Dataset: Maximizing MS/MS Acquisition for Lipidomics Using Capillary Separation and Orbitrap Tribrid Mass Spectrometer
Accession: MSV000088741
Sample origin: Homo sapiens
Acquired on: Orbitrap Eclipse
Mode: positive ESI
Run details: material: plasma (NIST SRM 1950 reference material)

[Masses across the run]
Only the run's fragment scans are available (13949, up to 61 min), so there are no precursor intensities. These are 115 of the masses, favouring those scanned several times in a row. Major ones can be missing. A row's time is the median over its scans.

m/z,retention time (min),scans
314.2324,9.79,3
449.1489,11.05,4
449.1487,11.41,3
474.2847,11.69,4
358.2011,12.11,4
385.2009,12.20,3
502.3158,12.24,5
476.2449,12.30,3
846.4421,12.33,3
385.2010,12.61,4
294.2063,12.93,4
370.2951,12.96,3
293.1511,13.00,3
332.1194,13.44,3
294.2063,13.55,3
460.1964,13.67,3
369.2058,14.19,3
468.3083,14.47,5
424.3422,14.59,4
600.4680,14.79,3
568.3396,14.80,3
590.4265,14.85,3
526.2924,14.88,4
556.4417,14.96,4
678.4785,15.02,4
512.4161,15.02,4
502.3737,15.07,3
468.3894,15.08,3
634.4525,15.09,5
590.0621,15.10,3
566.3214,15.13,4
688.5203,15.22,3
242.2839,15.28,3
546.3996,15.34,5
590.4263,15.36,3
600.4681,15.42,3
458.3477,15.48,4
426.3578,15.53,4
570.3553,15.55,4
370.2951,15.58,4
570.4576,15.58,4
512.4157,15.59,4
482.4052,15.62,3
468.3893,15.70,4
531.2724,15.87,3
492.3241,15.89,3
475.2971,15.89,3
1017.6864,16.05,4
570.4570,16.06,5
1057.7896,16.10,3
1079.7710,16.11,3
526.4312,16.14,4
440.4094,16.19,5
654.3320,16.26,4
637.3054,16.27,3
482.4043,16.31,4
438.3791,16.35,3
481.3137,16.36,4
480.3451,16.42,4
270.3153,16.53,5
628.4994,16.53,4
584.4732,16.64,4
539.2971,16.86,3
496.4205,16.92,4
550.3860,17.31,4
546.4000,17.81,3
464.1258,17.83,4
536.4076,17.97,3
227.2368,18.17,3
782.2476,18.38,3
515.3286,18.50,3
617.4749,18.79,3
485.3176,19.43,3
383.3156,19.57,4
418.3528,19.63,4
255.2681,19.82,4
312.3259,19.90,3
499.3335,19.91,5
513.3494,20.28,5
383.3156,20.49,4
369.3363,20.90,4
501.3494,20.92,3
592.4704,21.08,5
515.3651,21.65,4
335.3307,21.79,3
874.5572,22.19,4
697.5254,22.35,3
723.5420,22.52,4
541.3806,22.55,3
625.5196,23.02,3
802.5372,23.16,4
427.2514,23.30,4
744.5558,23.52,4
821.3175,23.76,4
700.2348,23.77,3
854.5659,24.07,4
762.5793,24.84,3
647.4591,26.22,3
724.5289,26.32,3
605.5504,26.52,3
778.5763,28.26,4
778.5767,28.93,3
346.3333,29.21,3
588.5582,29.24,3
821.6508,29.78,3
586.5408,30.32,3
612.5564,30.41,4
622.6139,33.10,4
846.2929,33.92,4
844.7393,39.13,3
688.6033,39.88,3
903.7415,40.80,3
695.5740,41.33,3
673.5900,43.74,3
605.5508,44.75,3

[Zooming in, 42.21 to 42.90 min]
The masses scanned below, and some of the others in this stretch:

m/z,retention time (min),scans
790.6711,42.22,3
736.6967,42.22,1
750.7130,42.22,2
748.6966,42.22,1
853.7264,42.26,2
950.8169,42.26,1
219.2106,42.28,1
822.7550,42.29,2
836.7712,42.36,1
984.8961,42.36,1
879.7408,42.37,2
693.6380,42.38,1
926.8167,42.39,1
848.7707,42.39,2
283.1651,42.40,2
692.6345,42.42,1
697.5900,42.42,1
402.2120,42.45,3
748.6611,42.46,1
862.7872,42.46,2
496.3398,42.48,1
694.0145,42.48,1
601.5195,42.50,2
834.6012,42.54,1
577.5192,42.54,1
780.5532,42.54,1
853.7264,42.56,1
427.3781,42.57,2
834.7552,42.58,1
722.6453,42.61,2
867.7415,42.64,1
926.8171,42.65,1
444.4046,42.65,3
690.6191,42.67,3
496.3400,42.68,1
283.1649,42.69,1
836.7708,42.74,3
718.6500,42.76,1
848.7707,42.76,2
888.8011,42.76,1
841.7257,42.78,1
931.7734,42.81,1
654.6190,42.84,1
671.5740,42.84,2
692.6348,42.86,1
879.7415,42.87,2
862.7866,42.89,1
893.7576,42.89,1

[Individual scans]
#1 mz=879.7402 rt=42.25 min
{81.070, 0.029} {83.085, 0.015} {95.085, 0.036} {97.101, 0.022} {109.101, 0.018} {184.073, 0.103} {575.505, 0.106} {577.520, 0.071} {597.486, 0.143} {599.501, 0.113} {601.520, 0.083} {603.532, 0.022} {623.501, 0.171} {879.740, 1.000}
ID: By mass alone: 109.101 C8H13+, 97.101 C7H13+, 95.085 C7H11+, 83.085 C6H11+, 81.070 C6H9+. No confident formula. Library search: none.

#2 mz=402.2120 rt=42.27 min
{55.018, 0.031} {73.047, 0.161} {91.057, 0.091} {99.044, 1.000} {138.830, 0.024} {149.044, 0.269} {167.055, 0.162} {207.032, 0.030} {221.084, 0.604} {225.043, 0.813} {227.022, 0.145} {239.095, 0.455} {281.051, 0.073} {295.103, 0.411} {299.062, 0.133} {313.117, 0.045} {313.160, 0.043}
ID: Likely siloxane background ion. Confidence 0.95.

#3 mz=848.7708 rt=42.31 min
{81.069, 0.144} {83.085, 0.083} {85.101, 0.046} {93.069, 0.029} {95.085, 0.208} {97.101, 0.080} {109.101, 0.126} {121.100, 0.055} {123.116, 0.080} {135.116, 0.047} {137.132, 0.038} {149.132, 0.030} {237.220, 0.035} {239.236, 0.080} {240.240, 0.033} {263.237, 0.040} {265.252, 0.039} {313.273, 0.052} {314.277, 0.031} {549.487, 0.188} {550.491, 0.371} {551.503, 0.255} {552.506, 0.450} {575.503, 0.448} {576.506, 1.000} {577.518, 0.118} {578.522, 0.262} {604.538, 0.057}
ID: Lipid: TG 50:2 (C53H98O6, [M+NH4]+).
Peak assignments: 81.069 C6H9+; 83.085 C6H11+; 85.101 C6H13+; 95.085 C7H11+; 97.101 C7H13+; 109.101 C8H13+; 121.100 C9H13+; 123.116 C9H15+; 135.116 C10H15+; 239.236 C16H31O+; 313.273 C19H37O3+; 549.487 C35H65O4+; 551.503 C35H67O4+; 575.503 C37H67O4+; 577.518 C37H69O4+

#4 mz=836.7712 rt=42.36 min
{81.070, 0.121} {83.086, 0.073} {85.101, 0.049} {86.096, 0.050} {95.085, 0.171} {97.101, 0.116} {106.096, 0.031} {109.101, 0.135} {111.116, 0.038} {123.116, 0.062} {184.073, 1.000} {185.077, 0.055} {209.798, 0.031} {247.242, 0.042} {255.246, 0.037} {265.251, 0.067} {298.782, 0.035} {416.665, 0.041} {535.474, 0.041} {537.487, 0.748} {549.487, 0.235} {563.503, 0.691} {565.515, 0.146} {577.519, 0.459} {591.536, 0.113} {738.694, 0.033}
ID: [M+NH4]+ of TG 49:1, C52H98O6 (rule-based lipid annotation).
Peak assignments: 81.070 C6H9+; 83.086 C6H11+; 85.101 C6H13+; 95.085 C7H11+; 97.101 C7H13+; 109.101 C8H13+; 123.116 C9H15+; 247.242 C18H31+; 537.487 C34H65O4+; 549.487 C35H65O4+; 563.503 C36H67O4+; 577.519 C37H69O4+

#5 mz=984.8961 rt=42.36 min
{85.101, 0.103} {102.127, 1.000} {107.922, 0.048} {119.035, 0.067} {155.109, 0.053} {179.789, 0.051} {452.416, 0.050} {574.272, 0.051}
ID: The ion is C63H118NO6+. Confidence 0.90.
Peak assignments: 85.101 C6H13+

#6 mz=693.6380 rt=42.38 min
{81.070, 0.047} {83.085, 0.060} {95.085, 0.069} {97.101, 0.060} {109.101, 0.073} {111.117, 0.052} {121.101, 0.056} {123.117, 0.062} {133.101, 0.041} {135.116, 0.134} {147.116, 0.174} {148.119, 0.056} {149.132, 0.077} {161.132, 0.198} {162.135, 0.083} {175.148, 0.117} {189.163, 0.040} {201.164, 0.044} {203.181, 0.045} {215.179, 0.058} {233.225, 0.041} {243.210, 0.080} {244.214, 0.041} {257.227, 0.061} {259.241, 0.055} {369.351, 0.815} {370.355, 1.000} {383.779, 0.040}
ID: By mass alone: 161.132 C12H17+, 149.132 C11H17+, 147.116 C11H15+, 135.116 C10H15+, 123.117 C9H15+, 121.101 C9H13+, 111.117 C8H15+, 109.101 C8H13+, 97.101 C7H13+, 95.085 C7H11+, 83.085 C6H11+. No confident formula. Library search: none.

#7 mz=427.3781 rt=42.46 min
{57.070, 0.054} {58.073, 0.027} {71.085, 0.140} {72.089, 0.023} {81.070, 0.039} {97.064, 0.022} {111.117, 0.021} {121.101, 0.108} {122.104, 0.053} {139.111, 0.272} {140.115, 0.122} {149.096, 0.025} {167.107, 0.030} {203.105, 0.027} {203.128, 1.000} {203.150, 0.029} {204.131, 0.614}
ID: Likely formula C26H50O4 ([M+H]+, ion C26H51O4+). Confidence 0.99. Class: Fatty Acyls.
Peak assignments: 57.070 C4H9+; 71.085 C5H11+; 121.101 C9H13+; 139.111 C9H15O+; 203.128 C10H19O4+

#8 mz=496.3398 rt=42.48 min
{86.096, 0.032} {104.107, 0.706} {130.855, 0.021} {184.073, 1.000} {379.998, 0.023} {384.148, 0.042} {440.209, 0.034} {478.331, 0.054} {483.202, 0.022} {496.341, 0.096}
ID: Fragments are those of a lysophosphatidylcholine. Mass fits LPC 16:0, C24H50NO7P, as [M+H]+. Branching and the place of the chain on the backbone are not determined.
Peak assignments: 104.107 C5H14NO+; 184.073 C5H15NO4P+; 496.341 C24H51NO7P+ (precursor)

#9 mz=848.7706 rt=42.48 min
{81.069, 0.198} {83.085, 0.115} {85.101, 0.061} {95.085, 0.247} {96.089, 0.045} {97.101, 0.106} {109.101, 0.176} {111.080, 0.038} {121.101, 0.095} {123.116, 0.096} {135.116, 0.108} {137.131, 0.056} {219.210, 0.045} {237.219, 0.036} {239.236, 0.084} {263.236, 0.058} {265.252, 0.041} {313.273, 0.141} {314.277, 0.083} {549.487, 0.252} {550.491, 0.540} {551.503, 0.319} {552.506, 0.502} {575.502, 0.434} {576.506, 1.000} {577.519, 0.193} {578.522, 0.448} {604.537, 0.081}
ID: Level 3: TG 50:2 | C53H98O6 | [M+NH4]+.
Peak assignments: 81.069 C6H9+; 83.085 C6H11+; 85.101 C6H13+; 95.085 C7H11+; 97.101 C7H13+; 109.101 C8H13+; 121.101 C9H13+; 123.116 C9H15+; 135.116 C10H15+; 137.131 C10H17+; 219.210 C16H27+; 239.236 C16H31O+; 263.236 C18H31O+; 265.252 C18H33O+; 313.273 C19H37O3+; 549.487 C35H65O4+; 551.503 C35H67O4+; 575.502 C37H67O4+; 577.519 C37H69O4+

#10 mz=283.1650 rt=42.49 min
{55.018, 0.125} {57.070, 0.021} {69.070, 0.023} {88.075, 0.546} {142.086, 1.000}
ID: Tentative composition C14H23N2O4+. Confidence 0.74.
Peak assignments: 55.018 C3H3O+; 88.075 C4H10NO+; 142.086 C7H12NO2+

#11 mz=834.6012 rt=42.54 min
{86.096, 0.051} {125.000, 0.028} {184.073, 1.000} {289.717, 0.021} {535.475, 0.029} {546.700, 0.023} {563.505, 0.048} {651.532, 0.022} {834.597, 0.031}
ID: Fragments are those of a phosphatidylcholine. Mass fits PC 40:6, C48H84NO8P, as [M+H]+.
Peak assignments: 86.096 C5H12N+; 184.073 C5H15NO4P+; 834.597 C48H85NO8P+ (precursor)

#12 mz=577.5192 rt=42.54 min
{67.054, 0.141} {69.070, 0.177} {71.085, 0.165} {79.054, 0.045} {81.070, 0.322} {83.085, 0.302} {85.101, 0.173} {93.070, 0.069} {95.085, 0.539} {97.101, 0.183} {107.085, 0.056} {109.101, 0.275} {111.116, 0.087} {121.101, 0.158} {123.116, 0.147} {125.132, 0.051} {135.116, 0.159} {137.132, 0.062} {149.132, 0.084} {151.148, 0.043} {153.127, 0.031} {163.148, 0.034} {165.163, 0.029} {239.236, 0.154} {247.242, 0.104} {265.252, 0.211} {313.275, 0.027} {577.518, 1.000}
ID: The ion is C37H69O4+. Confidence 1.00. Class: Glycerolipids.
Peak assignments: 67.054 C5H7+; 69.070 C5H9+; 71.085 C5H11+; 79.054 C6H7+; 81.070 C6H9+; 83.085 C6H11+; 85.101 C6H13+; 93.070 C7H9+; 95.085 C7H11+; 97.101 C7H13+; 107.085 C8H11+; 109.101 C8H13+; 111.116 C8H15+; 121.101 C9H13+; 123.116 C9H15+; 125.132 C9H17+; 135.116 C10H15+; 137.132 C10H17+; 149.132 C11H17+; 151.148 C11H19+; 153.127 C10H17O+; 163.148 C12H19+; 165.163 C12H21+; 239.236 C16H31O+; 247.242 C18H31+; 265.252 C18H33O+; 577.518 C37H69O4+ (precursor)

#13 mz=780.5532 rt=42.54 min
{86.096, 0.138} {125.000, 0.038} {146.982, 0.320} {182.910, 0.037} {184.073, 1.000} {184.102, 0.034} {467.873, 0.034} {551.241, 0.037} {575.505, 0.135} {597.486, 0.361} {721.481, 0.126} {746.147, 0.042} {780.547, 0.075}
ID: The ion is C42H80NNaO8P+. Confidence 0.99. Class: Glycerophospholipids.
Peak assignments: 86.096 C5H12N+; 146.982 C2H5NaO4P+; 575.505 C40H65NO+•; 780.547 C42H80NNaO8P+ (precursor)

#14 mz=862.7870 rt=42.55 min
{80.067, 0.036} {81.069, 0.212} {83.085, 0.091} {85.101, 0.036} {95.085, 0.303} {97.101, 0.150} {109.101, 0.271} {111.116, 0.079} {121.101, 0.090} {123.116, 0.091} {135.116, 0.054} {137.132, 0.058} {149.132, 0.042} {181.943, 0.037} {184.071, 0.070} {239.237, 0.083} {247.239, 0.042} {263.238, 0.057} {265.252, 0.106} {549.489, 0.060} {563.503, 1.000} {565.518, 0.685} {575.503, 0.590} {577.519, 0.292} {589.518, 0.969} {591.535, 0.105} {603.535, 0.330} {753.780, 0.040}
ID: [M+NH4]+ of TG 51:2, C54H100O6 (rule-based lipid annotation).
Peak assignments: 81.069 C6H9+; 83.085 C6H11+; 95.085 C7H11+; 97.101 C7H13+; 109.101 C8H13+; 111.116 C8H15+; 121.101 C9H13+; 123.116 C9H15+; 135.116 C10H15+; 137.132 C10H17+; 149.132 C11H17+; 239.237 C16H31O+; 265.252 C18H33O+; 563.503 C36H67O4+; 565.518 C36H69O4+; 575.503 C37H67O4+; 577.519 C37H69O4+; 589.518 C38H69O4+; 591.535 C38H71O4+; 603.535 C39H71O4+

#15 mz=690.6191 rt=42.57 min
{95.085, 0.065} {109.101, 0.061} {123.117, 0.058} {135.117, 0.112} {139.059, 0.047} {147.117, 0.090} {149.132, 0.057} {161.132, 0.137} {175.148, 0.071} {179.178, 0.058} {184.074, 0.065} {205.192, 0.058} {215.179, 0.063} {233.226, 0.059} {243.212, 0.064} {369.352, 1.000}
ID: Lipid: CE 20:4 (C47H76O2, [M+NH4]+).
Peak assignments: 95.085 C7H11+; 109.101 C8H13+; 123.117 C9H15+; 135.117 C10H15+; 147.117 C11H15+; 149.132 C11H17+; 161.132 C12H17+; 175.148 C13H19+; 179.178 C13H23+; 215.179 C16H23+; 233.226 C17H29+

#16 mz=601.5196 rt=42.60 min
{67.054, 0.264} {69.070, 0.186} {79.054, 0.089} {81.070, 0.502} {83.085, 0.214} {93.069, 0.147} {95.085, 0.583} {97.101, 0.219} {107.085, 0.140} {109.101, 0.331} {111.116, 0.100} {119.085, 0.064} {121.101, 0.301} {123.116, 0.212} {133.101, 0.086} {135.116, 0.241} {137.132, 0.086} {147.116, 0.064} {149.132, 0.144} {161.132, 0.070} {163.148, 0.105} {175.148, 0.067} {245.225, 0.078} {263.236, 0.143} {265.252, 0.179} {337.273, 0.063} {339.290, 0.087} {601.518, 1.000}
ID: The ion is C39H69O4+. Confidence 1.00. Class: Glycerolipids.
Peak assignments: 67.054 C5H7+; 69.070 C5H9+; 79.054 C6H7+; 81.070 C6H9+; 83.085 C6H11+; 93.069 C7H9+; 95.085 C7H11+; 97.101 C7H13+; 107.085 C8H11+; 109.101 C8H13+; 111.116 C8H15+; 119.085 C9H11+; 121.101 C9H13+; 123.116 C9H15+; 133.101 C10H13+; 135.116 C10H15+; 137.132 C10H17+; 147.116 C11H15+; 149.132 C11H17+; 161.132 C12H17+; 163.148 C12H19+; 175.148 C13H19+; 245.225 C18H29+; 263.236 C18H31O+; 265.252 C18H33O+; 337.273 C21H37O3+; 601.518 C39H69O4+ (precursor)

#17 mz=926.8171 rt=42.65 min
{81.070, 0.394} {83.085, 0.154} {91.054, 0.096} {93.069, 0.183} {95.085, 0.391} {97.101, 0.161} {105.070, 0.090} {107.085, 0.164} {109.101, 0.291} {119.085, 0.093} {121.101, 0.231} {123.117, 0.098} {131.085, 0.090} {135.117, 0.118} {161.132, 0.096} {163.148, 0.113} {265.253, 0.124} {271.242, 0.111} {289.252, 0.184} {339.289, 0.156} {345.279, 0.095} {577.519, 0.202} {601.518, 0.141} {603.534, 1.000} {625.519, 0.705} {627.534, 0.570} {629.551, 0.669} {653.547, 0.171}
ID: Lipid: TG 56:5 (C59H104O6, [M+NH4]+).
Peak assignments: 81.070 C6H9+; 83.085 C6H11+; 91.054 C7H7+; 93.069 C7H9+; 95.085 C7H11+; 97.101 C7H13+; 105.070 C8H9+; 107.085 C8H11+; 109.101 C8H13+; 119.085 C9H11+; 121.101 C9H13+; 123.117 C9H15+; 131.085 C10H11+; 135.117 C10H15+; 161.132 C12H17+; 163.148 C12H19+; 271.242 C20H31+; 289.252 C20H33O+; 339.289 C21H39O3+; 345.279 C23H37O2+; 577.519 C37H69O4+; 601.518 C39H69O4+; 603.534 C39H71O4+; 625.519 C41H69O4+; 627.534 C41H71O4+; 629.551 C41H73O4+; 653.547 C43H73O4+

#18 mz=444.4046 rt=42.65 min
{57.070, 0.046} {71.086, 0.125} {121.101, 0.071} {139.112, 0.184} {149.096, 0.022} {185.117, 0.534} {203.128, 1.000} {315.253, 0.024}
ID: The ion is C26H54NO4+. Confidence 1.00. Class: Fatty Acyls.
Peak assignments: 57.070 C4H9+; 71.086 C5H11+; 121.101 C9H13+; 139.112 C9H15O+; 185.117 C10H17O3+; 203.128 C10H19O4+

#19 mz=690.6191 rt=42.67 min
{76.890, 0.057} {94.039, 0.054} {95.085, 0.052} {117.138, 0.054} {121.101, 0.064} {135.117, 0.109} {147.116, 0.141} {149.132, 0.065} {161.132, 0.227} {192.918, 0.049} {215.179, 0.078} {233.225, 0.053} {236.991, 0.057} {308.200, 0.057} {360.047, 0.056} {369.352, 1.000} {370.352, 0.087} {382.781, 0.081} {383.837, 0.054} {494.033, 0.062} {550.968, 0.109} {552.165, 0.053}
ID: CE 20:4, C47H76O2, [M+NH4]+; cholesteryl ester by its class-specific fragments.
Peak assignments: 95.085 C7H11+; 121.101 C9H13+; 135.117 C10H15+; 147.116 C11H15+; 149.132 C11H17+; 161.132 C12H17+; 215.179 C16H23+; 233.225 C17H29+; 308.200 C21H26NO+

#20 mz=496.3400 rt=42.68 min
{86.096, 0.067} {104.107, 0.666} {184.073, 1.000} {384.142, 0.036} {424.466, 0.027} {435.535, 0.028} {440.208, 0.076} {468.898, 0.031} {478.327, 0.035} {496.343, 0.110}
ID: Fragments are those of a lysophosphatidylcholine. Mass fits LPC 16:0, C24H50NO7P, as [M+H]+.
Peak assignments: 86.096 C5H12N+; 104.107 C5H14NO+; 184.073 C5H15NO4P+; 496.343 C24H51NO7P+ (precursor)

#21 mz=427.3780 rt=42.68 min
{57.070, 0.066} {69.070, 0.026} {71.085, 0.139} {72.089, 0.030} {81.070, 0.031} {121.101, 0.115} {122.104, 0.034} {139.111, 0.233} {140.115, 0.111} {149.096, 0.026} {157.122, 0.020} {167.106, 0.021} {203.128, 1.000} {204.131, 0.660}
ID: Likely formula C26H50O4 ([M+H]+, ion C26H51O4+). Confidence 0.99. Class: Fatty Acyls.
Peak assignments: 57.070 C4H9+; 71.085 C5H11+; 121.101 C9H13+; 139.111 C9H15O+; 203.128 C10H19O4+

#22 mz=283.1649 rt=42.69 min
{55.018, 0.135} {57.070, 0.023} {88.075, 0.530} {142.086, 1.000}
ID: Tentative composition C14H23N2O4+. Confidence 0.74.
Peak assignments: 55.018 C3H3O+; 88.075 C4H10NO+; 142.086 C7H12NO2+

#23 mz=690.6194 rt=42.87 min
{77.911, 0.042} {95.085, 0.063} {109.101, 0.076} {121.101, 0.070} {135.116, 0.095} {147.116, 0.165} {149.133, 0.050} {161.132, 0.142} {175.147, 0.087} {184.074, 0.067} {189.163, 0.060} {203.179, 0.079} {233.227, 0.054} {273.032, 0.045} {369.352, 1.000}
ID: CE 20:4, C47H76O2, [M+NH4]+; cholesteryl ester by its class-specific fragments.
Peak assignments: 95.085 C7H11+; 109.101 C8H13+; 121.101 C9H13+; 135.116 C10H15+; 147.116 C11H15+; 149.133 C11H17+; 161.132 C12H17+; 175.147 C13H19+; 189.163 C14H21+; 203.179 C15H23+; 233.227 C17H29+; 369.352 C27H45+

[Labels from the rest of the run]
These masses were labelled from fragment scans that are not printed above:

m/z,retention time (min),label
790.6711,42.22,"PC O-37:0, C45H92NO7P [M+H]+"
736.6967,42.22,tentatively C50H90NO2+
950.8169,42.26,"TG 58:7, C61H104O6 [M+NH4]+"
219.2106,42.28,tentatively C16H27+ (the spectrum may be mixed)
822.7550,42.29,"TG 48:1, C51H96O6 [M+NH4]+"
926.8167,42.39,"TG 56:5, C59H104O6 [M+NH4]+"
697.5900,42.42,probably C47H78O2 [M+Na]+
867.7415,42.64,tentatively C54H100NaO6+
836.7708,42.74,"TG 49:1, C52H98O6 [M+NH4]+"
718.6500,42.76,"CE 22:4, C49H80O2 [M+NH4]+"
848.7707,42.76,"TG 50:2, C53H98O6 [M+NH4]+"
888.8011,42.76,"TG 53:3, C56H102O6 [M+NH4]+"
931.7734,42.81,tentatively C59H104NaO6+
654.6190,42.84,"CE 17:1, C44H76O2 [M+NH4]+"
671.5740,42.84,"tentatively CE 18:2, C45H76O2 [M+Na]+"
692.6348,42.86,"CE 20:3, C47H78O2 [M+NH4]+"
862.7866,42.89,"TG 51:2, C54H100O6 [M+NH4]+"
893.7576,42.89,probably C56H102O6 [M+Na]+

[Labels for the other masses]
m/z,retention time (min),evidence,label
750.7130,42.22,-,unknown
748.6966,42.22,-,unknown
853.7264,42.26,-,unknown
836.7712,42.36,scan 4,"TG 49:1, C52H98O6 [M+NH4]+"
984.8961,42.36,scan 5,C63H118NO6+
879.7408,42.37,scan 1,unknown
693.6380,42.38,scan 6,unknown
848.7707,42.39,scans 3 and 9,"TG 50:2, C53H98O6 [M+NH4]+"
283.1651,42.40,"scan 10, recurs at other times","tentatively C14H23N2O4+ (perhaps background, or a peak's tail)"
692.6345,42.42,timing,probably [M+NH4]+ of the molecule that gives 697.5900 (C47H78O2)
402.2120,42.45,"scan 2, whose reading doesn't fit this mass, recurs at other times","unknown (perhaps background, or a peak's tail)"
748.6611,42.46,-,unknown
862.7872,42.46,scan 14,"TG 51:2, C54H100O6 [M+NH4]+"
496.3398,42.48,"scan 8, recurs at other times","LPC 16:0, C24H50NO7P [M+H]+ (perhaps background, or a peak's tail)"
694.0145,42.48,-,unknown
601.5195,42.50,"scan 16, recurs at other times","C39H69O4+ (perhaps background, or a peak's tail)"
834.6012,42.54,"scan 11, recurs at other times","PC 40:6, C48H84NO8P [M+H]+ (perhaps background, or a peak's tail)"
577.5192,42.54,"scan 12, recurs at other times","C37H69O4+ (perhaps background, or a peak's tail)"
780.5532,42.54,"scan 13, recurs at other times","C42H80NNaO8P+ (perhaps background, or a peak's tail)"
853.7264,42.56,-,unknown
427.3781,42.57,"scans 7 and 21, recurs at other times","probably C26H50O4 [M+H]+ (perhaps background, or a peak's tail)"
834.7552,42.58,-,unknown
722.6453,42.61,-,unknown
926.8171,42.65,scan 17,"TG 56:5, C59H104O6 [M+NH4]+"
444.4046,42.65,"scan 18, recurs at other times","C26H54NO4+ (perhaps background, or a peak's tail)"
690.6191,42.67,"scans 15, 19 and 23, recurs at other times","CE 20:4, C47H76O2 [M+NH4]+ (perhaps background, or a peak's tail)"
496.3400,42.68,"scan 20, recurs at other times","LPC 16:0, C24H50NO7P [M+H]+ (perhaps background, or a peak's tail)"
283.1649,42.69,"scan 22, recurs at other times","tentatively C14H23N2O4+ (perhaps background, or a peak's tail)"
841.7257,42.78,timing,probably [M+Na]+ of the molecule that gives 836.7708 (TG 49:1)
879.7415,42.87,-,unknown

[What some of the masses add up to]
- At 42.42 min, 2 masses probably come from one molecule, C47H78O2: 697.5900 [M+Na]+ and 692.6345 [M+NH4]+.
- At 42.74 min, 2 masses probably come from one molecule, TG 49:1 (C52H98O6): 836.7708 [M+NH4]+ and 841.7257 [M+Na]+.